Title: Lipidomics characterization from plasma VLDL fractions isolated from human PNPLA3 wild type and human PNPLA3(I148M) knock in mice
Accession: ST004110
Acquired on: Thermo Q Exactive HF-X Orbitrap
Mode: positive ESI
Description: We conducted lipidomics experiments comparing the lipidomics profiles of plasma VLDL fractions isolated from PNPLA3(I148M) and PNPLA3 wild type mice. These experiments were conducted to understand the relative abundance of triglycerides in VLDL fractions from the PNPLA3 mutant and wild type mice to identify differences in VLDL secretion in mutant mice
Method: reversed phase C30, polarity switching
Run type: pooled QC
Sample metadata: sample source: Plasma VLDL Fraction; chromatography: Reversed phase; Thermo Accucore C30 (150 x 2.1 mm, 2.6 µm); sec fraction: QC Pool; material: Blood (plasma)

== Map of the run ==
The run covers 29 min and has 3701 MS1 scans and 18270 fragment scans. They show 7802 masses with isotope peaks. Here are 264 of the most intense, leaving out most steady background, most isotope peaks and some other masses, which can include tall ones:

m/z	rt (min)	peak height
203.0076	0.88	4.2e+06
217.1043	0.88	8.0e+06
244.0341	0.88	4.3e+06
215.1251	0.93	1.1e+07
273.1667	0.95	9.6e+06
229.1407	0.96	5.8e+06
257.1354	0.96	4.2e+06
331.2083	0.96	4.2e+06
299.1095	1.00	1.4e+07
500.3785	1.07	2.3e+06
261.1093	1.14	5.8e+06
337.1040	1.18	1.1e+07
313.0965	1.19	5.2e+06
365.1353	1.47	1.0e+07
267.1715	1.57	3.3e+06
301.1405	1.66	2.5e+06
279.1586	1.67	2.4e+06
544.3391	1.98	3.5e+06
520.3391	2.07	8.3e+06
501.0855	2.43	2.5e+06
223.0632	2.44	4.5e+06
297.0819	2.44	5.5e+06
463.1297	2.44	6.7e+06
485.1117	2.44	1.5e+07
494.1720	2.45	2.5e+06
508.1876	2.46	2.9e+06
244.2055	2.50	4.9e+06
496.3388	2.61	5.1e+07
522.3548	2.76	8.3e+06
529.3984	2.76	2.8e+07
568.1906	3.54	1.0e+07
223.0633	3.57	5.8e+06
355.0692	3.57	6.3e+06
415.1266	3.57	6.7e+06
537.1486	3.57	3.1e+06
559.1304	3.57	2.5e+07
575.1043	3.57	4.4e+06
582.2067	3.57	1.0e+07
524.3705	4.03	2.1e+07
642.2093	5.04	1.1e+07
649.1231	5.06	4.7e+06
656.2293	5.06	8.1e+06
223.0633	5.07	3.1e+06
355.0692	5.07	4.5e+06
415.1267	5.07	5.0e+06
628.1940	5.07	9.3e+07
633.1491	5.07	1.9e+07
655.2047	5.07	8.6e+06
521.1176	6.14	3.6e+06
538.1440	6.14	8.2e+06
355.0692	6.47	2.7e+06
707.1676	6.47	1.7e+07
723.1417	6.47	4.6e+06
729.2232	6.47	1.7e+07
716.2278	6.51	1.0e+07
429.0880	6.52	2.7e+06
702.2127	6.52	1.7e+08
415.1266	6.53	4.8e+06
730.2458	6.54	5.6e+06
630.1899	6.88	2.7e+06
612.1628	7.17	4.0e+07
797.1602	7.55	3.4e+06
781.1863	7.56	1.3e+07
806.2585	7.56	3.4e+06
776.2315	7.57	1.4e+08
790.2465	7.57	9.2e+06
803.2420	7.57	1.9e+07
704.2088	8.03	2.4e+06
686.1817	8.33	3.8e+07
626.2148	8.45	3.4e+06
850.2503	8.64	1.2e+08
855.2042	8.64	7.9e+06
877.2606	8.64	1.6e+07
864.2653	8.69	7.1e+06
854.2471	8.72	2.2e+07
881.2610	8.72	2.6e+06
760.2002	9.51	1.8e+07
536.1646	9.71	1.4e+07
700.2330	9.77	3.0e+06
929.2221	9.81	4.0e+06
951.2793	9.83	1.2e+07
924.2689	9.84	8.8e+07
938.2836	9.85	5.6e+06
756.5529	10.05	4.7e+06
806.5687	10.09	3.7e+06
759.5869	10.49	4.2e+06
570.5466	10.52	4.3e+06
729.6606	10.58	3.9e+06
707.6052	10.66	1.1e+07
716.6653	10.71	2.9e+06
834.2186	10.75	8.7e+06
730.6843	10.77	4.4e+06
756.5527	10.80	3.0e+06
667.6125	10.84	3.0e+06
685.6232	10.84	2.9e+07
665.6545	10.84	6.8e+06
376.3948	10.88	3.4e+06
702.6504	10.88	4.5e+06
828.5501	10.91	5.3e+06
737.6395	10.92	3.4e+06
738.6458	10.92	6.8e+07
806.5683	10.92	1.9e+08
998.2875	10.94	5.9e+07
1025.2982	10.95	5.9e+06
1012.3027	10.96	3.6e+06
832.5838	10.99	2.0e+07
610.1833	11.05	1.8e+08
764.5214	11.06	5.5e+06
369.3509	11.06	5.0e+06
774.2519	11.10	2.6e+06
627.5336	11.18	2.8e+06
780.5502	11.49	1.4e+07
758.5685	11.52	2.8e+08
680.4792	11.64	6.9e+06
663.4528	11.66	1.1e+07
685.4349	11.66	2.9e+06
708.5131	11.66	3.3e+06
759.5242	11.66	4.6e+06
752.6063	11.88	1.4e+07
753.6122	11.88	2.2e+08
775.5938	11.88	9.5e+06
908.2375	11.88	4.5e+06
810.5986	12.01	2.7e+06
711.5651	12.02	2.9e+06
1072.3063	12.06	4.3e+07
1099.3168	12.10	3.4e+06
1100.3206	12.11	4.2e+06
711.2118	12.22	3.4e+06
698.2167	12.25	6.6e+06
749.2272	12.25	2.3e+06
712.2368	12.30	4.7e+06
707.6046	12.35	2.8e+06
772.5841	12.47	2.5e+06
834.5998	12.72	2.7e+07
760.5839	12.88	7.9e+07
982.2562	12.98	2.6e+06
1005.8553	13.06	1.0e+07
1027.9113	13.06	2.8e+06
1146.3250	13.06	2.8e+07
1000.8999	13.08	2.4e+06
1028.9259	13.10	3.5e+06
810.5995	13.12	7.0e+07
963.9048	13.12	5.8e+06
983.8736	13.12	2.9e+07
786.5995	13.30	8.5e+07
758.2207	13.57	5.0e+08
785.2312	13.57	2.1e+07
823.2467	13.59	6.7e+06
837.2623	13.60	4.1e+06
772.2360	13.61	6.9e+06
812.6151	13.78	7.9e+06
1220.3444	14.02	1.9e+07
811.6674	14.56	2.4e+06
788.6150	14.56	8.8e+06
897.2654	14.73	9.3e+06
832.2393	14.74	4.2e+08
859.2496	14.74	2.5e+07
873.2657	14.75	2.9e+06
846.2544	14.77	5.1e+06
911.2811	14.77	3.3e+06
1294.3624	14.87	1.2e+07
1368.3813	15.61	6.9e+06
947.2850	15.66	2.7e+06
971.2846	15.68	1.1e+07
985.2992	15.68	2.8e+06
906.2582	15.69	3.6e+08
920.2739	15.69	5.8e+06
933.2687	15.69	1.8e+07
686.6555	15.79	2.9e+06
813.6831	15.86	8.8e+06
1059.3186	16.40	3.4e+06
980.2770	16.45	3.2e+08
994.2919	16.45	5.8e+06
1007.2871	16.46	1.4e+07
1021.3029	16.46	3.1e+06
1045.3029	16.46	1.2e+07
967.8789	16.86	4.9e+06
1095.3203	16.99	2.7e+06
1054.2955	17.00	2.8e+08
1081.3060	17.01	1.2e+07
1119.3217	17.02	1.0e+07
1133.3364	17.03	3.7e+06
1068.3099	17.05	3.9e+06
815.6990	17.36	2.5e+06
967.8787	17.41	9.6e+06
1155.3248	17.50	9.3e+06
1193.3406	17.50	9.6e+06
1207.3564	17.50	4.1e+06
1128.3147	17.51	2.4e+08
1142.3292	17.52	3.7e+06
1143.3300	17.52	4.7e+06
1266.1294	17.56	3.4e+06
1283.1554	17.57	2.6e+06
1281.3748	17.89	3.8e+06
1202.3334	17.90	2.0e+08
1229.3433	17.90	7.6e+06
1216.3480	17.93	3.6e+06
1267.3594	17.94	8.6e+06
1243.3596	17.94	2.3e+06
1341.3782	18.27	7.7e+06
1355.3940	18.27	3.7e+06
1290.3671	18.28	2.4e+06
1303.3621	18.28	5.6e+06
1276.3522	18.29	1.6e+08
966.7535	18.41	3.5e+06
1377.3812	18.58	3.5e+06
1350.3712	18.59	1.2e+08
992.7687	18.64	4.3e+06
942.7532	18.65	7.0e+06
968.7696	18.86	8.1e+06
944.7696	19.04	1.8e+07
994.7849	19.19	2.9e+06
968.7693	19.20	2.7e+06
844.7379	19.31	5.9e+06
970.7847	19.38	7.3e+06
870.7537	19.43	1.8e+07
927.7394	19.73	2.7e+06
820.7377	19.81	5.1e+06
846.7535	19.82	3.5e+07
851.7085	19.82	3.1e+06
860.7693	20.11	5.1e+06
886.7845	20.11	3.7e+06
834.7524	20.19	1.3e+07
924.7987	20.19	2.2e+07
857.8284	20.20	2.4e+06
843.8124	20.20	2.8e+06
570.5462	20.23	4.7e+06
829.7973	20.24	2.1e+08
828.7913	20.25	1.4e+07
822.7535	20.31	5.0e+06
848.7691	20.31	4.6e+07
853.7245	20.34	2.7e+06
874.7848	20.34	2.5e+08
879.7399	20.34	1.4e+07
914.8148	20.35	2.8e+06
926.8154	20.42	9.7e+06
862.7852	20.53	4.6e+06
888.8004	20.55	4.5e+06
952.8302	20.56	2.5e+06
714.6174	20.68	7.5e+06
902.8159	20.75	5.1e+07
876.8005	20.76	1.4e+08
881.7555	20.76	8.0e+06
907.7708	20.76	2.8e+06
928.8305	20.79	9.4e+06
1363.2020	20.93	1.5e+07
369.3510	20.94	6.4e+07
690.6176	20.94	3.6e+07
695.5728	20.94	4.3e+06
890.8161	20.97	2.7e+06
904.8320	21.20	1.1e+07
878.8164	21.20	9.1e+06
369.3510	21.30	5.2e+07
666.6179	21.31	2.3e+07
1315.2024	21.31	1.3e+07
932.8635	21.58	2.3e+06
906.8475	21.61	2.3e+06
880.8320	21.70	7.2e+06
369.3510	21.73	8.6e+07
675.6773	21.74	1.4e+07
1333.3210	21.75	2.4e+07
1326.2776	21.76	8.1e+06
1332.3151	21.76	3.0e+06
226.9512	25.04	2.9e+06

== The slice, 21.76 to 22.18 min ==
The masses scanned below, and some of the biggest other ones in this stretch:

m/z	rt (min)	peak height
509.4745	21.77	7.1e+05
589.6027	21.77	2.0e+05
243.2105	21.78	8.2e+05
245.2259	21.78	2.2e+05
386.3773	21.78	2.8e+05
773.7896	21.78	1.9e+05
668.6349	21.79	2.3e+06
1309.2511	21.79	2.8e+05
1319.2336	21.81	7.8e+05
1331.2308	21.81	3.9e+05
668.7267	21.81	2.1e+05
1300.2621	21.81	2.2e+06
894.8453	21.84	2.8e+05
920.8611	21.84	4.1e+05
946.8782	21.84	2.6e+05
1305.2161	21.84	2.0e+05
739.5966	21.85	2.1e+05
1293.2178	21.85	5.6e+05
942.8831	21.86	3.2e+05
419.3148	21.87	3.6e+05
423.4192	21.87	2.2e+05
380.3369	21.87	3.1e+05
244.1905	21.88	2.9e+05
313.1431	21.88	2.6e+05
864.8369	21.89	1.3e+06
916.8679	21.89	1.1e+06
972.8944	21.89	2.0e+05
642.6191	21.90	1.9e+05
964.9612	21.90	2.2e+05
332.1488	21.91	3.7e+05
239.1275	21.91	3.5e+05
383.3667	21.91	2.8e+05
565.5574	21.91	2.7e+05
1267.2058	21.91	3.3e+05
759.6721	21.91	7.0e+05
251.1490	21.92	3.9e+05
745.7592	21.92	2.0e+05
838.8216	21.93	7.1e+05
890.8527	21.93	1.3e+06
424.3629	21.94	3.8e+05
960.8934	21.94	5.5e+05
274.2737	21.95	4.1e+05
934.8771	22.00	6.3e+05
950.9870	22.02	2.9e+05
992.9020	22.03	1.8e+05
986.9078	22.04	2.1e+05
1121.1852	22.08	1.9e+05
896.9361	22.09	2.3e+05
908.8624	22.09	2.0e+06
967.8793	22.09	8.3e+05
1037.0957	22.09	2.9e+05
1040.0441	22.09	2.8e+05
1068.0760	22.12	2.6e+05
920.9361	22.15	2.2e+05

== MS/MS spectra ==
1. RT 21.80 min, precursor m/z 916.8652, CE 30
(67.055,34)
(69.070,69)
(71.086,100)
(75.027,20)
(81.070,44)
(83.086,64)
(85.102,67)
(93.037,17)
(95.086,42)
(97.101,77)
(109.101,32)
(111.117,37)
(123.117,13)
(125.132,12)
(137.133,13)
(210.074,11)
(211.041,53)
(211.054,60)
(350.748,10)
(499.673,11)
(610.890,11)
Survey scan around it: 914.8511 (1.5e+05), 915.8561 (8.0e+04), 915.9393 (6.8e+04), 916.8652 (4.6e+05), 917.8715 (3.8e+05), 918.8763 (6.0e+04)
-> Best ion formula, uncertain: C59H114NO5+.
Peak formulas, by exact mass:
- 137.133: C10H17+
- 125.132: C9H17+
- 123.117: C9H15+
- 111.117: C8H15+
- 109.101: C8H13+
- 97.101: C7H13+
- 95.086: C7H11+
- 85.102: C6H13+
- 83.086: C6H11+
- 81.070: C6H9+
- 71.086: C5H11+
- 69.070: C5H9+
- 67.055: C5H7+

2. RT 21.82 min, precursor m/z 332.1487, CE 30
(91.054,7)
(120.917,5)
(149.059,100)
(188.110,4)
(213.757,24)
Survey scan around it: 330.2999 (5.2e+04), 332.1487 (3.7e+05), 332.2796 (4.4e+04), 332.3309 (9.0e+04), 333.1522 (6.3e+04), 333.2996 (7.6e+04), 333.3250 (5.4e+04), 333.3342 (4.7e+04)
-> Ion formula C18H22NO5+; adduct and structure open. (p = 0.95).
Peak formulas, by exact mass:
- 149.059: C9H9O2+
- 91.054: C7H7+

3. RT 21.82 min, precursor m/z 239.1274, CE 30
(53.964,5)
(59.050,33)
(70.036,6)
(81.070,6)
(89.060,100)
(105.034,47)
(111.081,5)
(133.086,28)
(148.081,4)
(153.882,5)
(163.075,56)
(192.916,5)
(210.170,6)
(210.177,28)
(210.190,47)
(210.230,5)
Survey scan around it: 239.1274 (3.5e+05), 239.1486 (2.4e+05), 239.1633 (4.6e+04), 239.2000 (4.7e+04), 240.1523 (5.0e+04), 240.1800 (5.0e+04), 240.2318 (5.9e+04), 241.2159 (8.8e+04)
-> Ion C13H19O4+, likely [M+H]+ of C13H18O4; structure open. (p = 0.92). Class: Benzene and substituted derivatives.
Peak formulas, by exact mass:
- 163.075: C10H11O2+
- 133.086: C6H13O3+
- 111.081: C7H11O+
- 105.034: C7H5O+
- 89.060: C4H9O2+
- 81.070: C6H9+
- 59.050: C3H7O+

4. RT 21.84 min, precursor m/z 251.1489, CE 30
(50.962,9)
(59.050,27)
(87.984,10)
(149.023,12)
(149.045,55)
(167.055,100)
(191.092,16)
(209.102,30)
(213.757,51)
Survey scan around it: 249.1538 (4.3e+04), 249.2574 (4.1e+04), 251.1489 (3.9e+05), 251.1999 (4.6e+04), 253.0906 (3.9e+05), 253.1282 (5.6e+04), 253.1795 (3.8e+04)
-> Reads as siloxane background ion. (p = 0.95)

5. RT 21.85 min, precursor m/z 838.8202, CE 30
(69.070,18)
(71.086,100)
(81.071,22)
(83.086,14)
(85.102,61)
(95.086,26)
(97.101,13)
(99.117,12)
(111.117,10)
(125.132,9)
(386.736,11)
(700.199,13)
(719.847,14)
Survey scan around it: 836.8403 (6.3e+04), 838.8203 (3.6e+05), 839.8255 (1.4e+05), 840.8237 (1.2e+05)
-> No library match. No formula scored well. By mass alone: 111.117 C8H15+, 99.117 C7H15+, 97.101 C7H13+, 95.086 C7H11+, 85.102 C6H13+, 83.086 C6H11+, 71.086 C5H11+, 69.070 C5H9+.

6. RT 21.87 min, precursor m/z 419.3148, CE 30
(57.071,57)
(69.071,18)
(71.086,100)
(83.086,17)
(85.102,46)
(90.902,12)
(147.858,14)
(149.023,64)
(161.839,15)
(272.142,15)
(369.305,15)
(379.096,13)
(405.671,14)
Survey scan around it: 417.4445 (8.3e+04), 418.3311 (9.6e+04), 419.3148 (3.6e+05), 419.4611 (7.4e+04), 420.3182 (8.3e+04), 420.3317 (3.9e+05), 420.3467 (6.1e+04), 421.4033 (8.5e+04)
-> Ion C26H43O4+, likely [M+H]+ of C26H42O4; structure open. (p = 0.94). Class: Benzene and substituted derivatives.
Peak formulas, by exact mass:
- 149.023: C8H5O3+
- 85.102: C6H13+
- 83.086: C6H11+
- 71.086: C5H11+
- 69.071: C5H9+
- 57.071: C4H9+

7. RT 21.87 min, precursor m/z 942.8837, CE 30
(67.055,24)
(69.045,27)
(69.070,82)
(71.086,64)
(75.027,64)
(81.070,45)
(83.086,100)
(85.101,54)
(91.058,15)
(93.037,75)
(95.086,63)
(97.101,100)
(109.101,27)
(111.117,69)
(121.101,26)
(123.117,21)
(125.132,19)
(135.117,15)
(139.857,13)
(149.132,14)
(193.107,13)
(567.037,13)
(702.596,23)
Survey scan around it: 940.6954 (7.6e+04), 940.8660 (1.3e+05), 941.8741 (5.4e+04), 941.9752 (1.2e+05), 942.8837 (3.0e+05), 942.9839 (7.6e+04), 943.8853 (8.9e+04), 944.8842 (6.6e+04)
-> Best ion formula, uncertain: C61H116NO5+. This ion alone may not settle the call. (p = 0.79).
Peak formulas, by exact mass:
- 193.107: C8H17O5+
- 149.132: C11H17+
- 135.117: C10H15+
- 125.132: C9H17+
- 123.117: C9H15+
- 121.101: C9H13+
- 111.117: C8H15+
- 109.101: C8H13+
- 97.101: C7H13+
- 95.086: C7H11+
- 85.101: C6H13+
- 83.086: C6H11+
- 81.070: C6H9+
- 71.086: C5H11+
- 69.070: C5H9+
- 67.055: C5H7+

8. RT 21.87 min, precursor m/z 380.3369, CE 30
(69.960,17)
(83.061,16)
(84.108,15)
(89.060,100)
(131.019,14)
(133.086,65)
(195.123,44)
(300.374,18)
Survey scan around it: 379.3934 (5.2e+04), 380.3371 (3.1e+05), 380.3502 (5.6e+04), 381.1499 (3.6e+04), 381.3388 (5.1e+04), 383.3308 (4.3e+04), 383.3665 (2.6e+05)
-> [M+NH4]+ of C20H42O5; probably 3,6,9,12-Tetraoxatetracosan-1-ol, CCCCCCCCCCCCOCCOCCOCCOCCO or a near isomer. (p = 0.79).
Ranked candidates for C20H42O5 [M+NH4]+:
- 3,6,9,12-Tetraoxatetracosan-1-ol, CCCCCCCCCCCCOCCOCCOCCOCCO, p=33%
- 2-[2-[2-(2-dodecan-2-yloxyethoxy)ethoxy]ethoxy]ethanol, CCCCCCCCCCC(C)OCCOCCOCCOCCO, p=9%
- 2-[2-[2-(2-dodecan-3-yloxyethoxy)ethoxy]ethoxy]ethanol, CCCCCCCCCC(CC)OCCOCCOCCOCCO, p=6%
- something else, p=52%
Peak formulas, by exact mass:
- 195.123: C8H19O5+

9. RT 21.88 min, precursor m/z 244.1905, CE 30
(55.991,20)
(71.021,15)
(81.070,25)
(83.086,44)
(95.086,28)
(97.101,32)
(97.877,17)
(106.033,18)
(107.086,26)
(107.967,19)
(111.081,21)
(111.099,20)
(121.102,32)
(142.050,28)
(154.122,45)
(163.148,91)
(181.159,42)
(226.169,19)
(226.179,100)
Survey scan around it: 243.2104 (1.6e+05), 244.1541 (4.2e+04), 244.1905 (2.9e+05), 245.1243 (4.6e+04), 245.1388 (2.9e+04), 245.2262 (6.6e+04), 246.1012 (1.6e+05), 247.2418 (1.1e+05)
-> Ion C13H26NO3+, likely [M+H]+ of C13H25NO3; structure open. (p = 0.91).
Ranked candidates for C13H25NO3 [M+H]+:
- 12-formamidododecanoic acid, O=CNCCCCCCCCCCCC(=O)O, p=9%
- N-Undecanoylglycine, CCCCCCCCCCC(=O)NCC(=O)O, p=9%
- 13-amino-13-oxotridecanoic acid, NC(=O)CCCCCCCCCCCC(=O)O (in silico), p=3%
- something else, p=79%
Peak formulas, by exact mass:
- 181.159: C12H21O+
- 163.148: C12H19+
- 154.122: C9H16NO+
- 121.102: C9H13+
- 111.081: C7H11O+
- 107.086: C8H11+
- 97.101: C7H13+
- 95.086: C7H11+
- 83.086: C6H11+
- 81.070: C6H9+

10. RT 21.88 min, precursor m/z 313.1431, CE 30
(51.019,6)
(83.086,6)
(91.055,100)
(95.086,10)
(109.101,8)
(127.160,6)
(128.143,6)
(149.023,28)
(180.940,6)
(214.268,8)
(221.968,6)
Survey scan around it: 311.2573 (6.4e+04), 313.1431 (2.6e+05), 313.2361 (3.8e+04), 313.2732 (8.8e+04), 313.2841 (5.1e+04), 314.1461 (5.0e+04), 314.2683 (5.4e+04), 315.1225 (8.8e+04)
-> Benzyl butyl phthalate, CCCCOC(=O)c1ccccc1C(=O)OCc1ccccc1 or a close isomer (C19H20O4, [M+H]+). (p = 0.93). Class: Benzene and substituted derivatives.
Ranked candidates for C19H20O4 [M+H]+:
- Benzyl butyl phthalate, CCCCOC(=O)c1ccccc1C(=O)OCc1ccccc1, p=45%
- something else, p=55%
Peak formulas, by exact mass:
- 149.023: C8H5O3+
- 109.101: C8H13+
- 95.086: C7H11+
- 91.055: C7H7+
- 83.086: C6H11+

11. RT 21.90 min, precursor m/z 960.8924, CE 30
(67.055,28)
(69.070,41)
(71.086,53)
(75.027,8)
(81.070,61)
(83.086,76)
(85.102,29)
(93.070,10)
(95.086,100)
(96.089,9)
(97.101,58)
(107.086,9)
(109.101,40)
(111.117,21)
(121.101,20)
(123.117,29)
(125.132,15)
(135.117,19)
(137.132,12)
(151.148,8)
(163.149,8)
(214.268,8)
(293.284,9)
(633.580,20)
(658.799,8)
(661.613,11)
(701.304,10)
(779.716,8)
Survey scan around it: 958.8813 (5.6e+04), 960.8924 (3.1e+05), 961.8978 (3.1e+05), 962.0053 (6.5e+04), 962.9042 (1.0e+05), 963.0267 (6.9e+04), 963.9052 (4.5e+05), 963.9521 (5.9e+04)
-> Level 3: TG 58:2 | C61H114O6 | [M+NH4]+.
Peak formulas, by exact mass:
- 661.613: C43H81O4+
- 293.284: C20H37O+
- 163.149: C12H19+
- 151.148: C11H19+
- 137.132: C10H17+
- 135.117: C10H15+
- 125.132: C9H17+
- 123.117: C9H15+
- 121.101: C9H13+
- 111.117: C8H15+
- 109.101: C8H13+
- 107.086: C8H11+
- 97.101: C7H13+
- 95.086: C7H11+
- 93.070: C7H9+
- 85.102: C6H13+
- 83.086: C6H11+
- 81.070: C6H9+
- 71.086: C5H11+
- 69.070: C5H9+
- 67.055: C5H7+

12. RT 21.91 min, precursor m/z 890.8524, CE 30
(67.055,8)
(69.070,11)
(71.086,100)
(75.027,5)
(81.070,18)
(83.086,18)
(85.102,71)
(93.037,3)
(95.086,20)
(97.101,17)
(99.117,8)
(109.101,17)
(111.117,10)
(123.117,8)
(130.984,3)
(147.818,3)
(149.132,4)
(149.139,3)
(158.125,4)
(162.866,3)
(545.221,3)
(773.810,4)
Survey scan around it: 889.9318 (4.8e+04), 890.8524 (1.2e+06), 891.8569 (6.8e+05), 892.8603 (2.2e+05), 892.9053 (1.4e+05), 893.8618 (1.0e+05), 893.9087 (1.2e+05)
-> Best ion formula, uncertain: C57H112NO5+.
Peak formulas, by exact mass:
- 773.810: C53H105O2+
- 149.132: C11H17+
- 123.117: C9H15+
- 111.117: C8H15+
- 109.101: C8H13+
- 99.117: C7H15+
- 97.101: C7H13+
- 95.086: C7H11+
- 85.102: C6H13+
- 83.086: C6H11+
- 81.070: C6H9+
- 71.086: C5H11+
- 69.070: C5H9+
- 67.055: C5H7+

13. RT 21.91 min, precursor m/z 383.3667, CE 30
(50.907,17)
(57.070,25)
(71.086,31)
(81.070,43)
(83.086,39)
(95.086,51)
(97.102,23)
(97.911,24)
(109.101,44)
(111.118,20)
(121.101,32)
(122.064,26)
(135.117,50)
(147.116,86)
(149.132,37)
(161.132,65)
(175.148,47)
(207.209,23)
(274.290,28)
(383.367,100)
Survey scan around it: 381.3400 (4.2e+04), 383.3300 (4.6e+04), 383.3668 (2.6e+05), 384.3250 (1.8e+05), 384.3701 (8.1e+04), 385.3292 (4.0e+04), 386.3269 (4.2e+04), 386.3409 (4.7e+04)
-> Ion formula C28H47+; adduct and structure open. (p = 0.98). Class: Steroids and steroid derivatives.
Ranked candidates:
- Campesterol, CC(C)C(C)CCC(C)C1CCC2C3CC=C4CC(O)CCC4(C)C3CCC12C as [M+H-H2O]+, p=9%
- 6alpha-hydroxycampestanol, CC(C)C(C)CCC(C)C1CCC2C3CC(O)C4CC(O)CCC4(C)C3CCC12C as [M+H-2H2O]+, p=3%
- something else, p=88%
Peak formulas, by exact mass:
- 383.367: precursor
- 175.148: C13H19+
- 161.132: C12H17+
- 149.132: C11H17+
- 147.116: C11H15+
- 135.117: C10H15+
- 121.101: C9H13+
- 111.118: C8H15+
- 109.101: C8H13+
- 97.102: C7H13+
- 95.086: C7H11+
- 83.086: C6H11+
- 81.070: C6H9+
- 71.086: C5H11+
- 57.070: C4H9+

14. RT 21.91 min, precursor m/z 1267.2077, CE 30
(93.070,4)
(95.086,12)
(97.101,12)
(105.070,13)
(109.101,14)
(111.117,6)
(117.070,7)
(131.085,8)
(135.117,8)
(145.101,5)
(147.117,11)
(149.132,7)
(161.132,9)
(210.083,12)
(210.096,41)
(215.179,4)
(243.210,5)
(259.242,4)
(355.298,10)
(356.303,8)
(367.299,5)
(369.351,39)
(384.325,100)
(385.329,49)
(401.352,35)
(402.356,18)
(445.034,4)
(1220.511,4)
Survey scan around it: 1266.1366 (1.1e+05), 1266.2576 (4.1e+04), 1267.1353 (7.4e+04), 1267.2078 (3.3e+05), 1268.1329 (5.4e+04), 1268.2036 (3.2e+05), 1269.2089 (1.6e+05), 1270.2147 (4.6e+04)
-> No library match. No formula scored well. By mass alone: 149.132 C11H17+, 147.117 C11H15+, 135.117 C10H15+, 131.085 C10H11+, 117.070 C9H9+, 111.117 C8H15+, 109.101 C8H13+, 105.070 C8H9+, 97.101 C7H13+, 95.086 C7H11+.

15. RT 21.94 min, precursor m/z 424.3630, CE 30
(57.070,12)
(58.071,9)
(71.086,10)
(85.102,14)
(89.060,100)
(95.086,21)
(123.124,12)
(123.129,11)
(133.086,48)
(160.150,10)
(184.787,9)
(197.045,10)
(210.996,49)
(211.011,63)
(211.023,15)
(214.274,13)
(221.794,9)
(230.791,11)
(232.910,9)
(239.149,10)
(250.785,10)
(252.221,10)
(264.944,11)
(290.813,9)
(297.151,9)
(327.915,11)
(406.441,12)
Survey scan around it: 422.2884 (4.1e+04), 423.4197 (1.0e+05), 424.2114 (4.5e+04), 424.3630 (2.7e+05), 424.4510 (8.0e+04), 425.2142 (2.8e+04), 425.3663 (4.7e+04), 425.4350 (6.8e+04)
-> Best ion formula, uncertain: C22H50NO6+. A better scan would help confirm this.

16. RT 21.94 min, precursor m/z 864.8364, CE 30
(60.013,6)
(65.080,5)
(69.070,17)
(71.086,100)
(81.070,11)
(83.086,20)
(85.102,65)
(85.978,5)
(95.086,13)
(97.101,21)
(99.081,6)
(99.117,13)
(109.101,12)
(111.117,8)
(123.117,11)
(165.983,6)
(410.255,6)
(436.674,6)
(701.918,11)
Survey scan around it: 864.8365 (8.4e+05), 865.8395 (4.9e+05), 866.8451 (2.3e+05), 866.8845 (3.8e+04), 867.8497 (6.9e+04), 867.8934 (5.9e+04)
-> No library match. No formula scored well. By mass alone: 123.117 C9H15+, 111.117 C8H15+, 109.101 C8H13+, 99.117 C7H15+, 97.101 C7H13+, 95.086 C7H11+, 85.102 C6H13+, 83.086 C6H11+, 81.070 C6H9+, 71.086 C5H11+, 69.070 C5H9+.

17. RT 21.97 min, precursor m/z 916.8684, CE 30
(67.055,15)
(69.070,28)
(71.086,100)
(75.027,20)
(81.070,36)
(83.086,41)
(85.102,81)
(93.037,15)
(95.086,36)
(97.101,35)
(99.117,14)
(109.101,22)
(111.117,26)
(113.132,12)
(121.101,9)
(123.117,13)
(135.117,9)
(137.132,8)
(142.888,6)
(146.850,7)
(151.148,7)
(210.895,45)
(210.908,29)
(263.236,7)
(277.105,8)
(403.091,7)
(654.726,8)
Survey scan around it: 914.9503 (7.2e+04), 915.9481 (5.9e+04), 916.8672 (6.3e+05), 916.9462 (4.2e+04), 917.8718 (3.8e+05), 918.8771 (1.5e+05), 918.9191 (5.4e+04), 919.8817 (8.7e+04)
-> Best ion formula, uncertain: C59H114NO5+.
Peak formulas, by exact mass:
- 263.236: C18H31O+
- 151.148: C11H19+
- 137.132: C10H17+
- 135.117: C10H15+
- 123.117: C9H15+
- 121.101: C9H13+
- 113.132: C8H17+
- 111.117: C8H15+
- 109.101: C8H13+
- 99.117: C7H15+
- 97.101: C7H13+
- 95.086: C7H11+
- 85.102: C6H13+
- 83.086: C6H11+
- 81.070: C6H9+
- 71.086: C5H11+
- 69.070: C5H9+
- 67.055: C5H7+

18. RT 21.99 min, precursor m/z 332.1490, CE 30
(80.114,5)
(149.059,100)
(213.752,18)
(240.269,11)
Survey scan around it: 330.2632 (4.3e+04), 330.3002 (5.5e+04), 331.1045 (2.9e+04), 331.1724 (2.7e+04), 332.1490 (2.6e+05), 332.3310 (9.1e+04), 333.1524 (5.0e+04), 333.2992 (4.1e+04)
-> Ion formula C18H22NO5+; adduct and structure open. (p = 0.98).
Peak formulas, by exact mass:
- 149.059: C9H9O2+

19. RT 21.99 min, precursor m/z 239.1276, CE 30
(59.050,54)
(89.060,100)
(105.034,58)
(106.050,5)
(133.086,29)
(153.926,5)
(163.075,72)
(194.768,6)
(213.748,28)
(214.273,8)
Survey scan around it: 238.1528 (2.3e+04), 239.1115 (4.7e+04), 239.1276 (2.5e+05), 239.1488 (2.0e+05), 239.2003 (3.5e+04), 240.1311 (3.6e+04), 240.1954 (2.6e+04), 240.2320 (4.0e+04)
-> Ion C13H19O4+, likely [M+H]+ of C13H18O4; structure open. (p = 0.92).
Ranked candidates for C13H18O4 [M+H]+:
- 2-[2-(2-methoxyethoxy)ethoxy]-1-phenylethanone, COCCOCCOCC(=O)c1ccccc1, p=14%
- 1-(2-hydroxypropoxy)propan-2-yl benzoate, CC(O)COCC(C)OC(=O)c1ccccc1, p=9%
- something else, p=77%
Peak formulas, by exact mass:
- 163.075: C10H11O2+
- 133.086: C6H13O3+
- 105.034: C7H5O+
- 89.060: C4H9O2+
- 59.050: C3H7O+

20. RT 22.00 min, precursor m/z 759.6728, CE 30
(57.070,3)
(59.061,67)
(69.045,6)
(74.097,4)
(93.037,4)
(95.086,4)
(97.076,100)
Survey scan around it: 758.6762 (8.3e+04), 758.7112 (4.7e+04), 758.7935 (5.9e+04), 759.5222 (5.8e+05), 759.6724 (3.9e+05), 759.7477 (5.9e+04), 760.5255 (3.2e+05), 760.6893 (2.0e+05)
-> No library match. No formula scored well. By mass alone: 97.076 C5H9N2+, 69.045 C3H5N2+. The spectrum may be mixed.

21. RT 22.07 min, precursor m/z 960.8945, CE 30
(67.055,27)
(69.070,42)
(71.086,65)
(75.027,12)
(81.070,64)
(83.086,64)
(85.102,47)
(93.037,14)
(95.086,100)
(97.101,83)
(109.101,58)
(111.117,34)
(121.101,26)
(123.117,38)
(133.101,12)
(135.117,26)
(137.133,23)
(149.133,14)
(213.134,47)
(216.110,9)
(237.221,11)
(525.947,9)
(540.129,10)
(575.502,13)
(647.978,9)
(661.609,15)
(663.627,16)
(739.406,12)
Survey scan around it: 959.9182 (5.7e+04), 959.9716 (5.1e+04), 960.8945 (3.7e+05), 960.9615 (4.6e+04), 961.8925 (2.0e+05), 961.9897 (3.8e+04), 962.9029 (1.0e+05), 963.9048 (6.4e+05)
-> Best ion formula, uncertain: C61H118NO6+.
Peak formulas, by exact mass:
- 237.221: C16H29O+
- 149.133: C11H17+
- 137.133: C10H17+
- 135.117: C10H15+
- 133.101: C10H13+
- 123.117: C9H15+
- 121.101: C9H13+
- 111.117: C8H15+
- 109.101: C8H13+
- 97.101: C7H13+
- 95.086: C7H11+
- 85.102: C6H13+
- 83.086: C6H11+
- 81.070: C6H9+
- 71.086: C5H11+
- 69.070: C5H9+
- 67.055: C5H7+

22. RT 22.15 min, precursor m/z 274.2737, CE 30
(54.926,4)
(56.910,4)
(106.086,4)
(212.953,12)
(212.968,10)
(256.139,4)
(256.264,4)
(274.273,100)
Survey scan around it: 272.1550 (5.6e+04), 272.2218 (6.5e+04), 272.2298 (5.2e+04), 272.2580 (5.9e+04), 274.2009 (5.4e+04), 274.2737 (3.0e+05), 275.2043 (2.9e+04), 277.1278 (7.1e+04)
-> Best ion formula, uncertain: C16H36NO2+.

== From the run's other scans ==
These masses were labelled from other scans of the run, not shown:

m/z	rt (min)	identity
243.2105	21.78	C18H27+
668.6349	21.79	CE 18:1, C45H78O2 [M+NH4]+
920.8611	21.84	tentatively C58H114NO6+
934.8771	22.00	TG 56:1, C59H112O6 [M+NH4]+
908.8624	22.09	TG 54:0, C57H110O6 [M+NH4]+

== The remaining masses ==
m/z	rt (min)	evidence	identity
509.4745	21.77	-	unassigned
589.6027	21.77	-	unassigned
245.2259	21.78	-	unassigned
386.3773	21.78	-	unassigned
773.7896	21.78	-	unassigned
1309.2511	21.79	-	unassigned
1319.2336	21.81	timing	probably [2M+NH4]+ of the molecule that gives 668.6349 (CE 18:1)
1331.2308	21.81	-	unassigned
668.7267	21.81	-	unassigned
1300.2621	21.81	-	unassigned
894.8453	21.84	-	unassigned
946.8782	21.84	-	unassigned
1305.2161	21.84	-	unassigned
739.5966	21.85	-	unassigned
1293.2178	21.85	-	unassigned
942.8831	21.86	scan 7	tentatively C61H116NO5+
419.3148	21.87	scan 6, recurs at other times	probably C26H42O4 [M+H]+ (perhaps background, or a peak's tail)
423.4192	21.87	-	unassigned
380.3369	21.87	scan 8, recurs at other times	likely 3,6,9,12-Tetraoxatetracosan-1-ol or an isomer, C20H42O5 [M+NH4]+, usually a lab contaminant (perhaps background, or a peak's tail)
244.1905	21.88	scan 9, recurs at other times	probably C13H25NO3 [M+H]+ (perhaps background, or a peak's tail)
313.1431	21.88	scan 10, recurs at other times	Benzyl butyl phthalate or an isomer, C19H20O4 [M+H]+, usually a lab contaminant (perhaps background, or a peak's tail)
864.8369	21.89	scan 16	unassigned
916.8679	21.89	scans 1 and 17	tentatively C59H114NO5+
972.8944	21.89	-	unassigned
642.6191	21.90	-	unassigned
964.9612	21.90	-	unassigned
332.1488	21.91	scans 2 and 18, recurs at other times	C18H22NO5+ (perhaps background, or a peak's tail)
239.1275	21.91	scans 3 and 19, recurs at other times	probably C13H18O4 [M+H]+ (perhaps background, or a peak's tail)
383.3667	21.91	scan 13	C28H47+
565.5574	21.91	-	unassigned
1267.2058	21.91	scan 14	unassigned
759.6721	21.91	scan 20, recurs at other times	unassigned (perhaps background, or a peak's tail)
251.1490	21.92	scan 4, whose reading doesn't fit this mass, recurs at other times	unassigned (perhaps background, or a peak's tail)
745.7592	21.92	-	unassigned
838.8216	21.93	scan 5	unassigned
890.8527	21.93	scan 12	tentatively C57H112NO5+
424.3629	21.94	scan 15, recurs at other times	tentatively C22H50NO6+ (perhaps background, or a peak's tail)
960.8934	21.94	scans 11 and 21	TG 58:2, C61H114O6 [M+NH4]+
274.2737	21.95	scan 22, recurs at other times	tentatively C16H36NO2+ (perhaps background, or a peak's tail)
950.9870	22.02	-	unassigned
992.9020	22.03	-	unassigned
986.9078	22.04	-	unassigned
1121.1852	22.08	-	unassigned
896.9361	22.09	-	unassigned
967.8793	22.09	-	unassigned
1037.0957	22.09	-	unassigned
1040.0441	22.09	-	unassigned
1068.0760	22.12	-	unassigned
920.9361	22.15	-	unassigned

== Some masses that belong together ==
- At 21.79 min, 2 masses probably come from one molecule, CE 18:1 (C45H78O2): 668.6349 [M+NH4]+ and 1319.2336 [2M+NH4]+.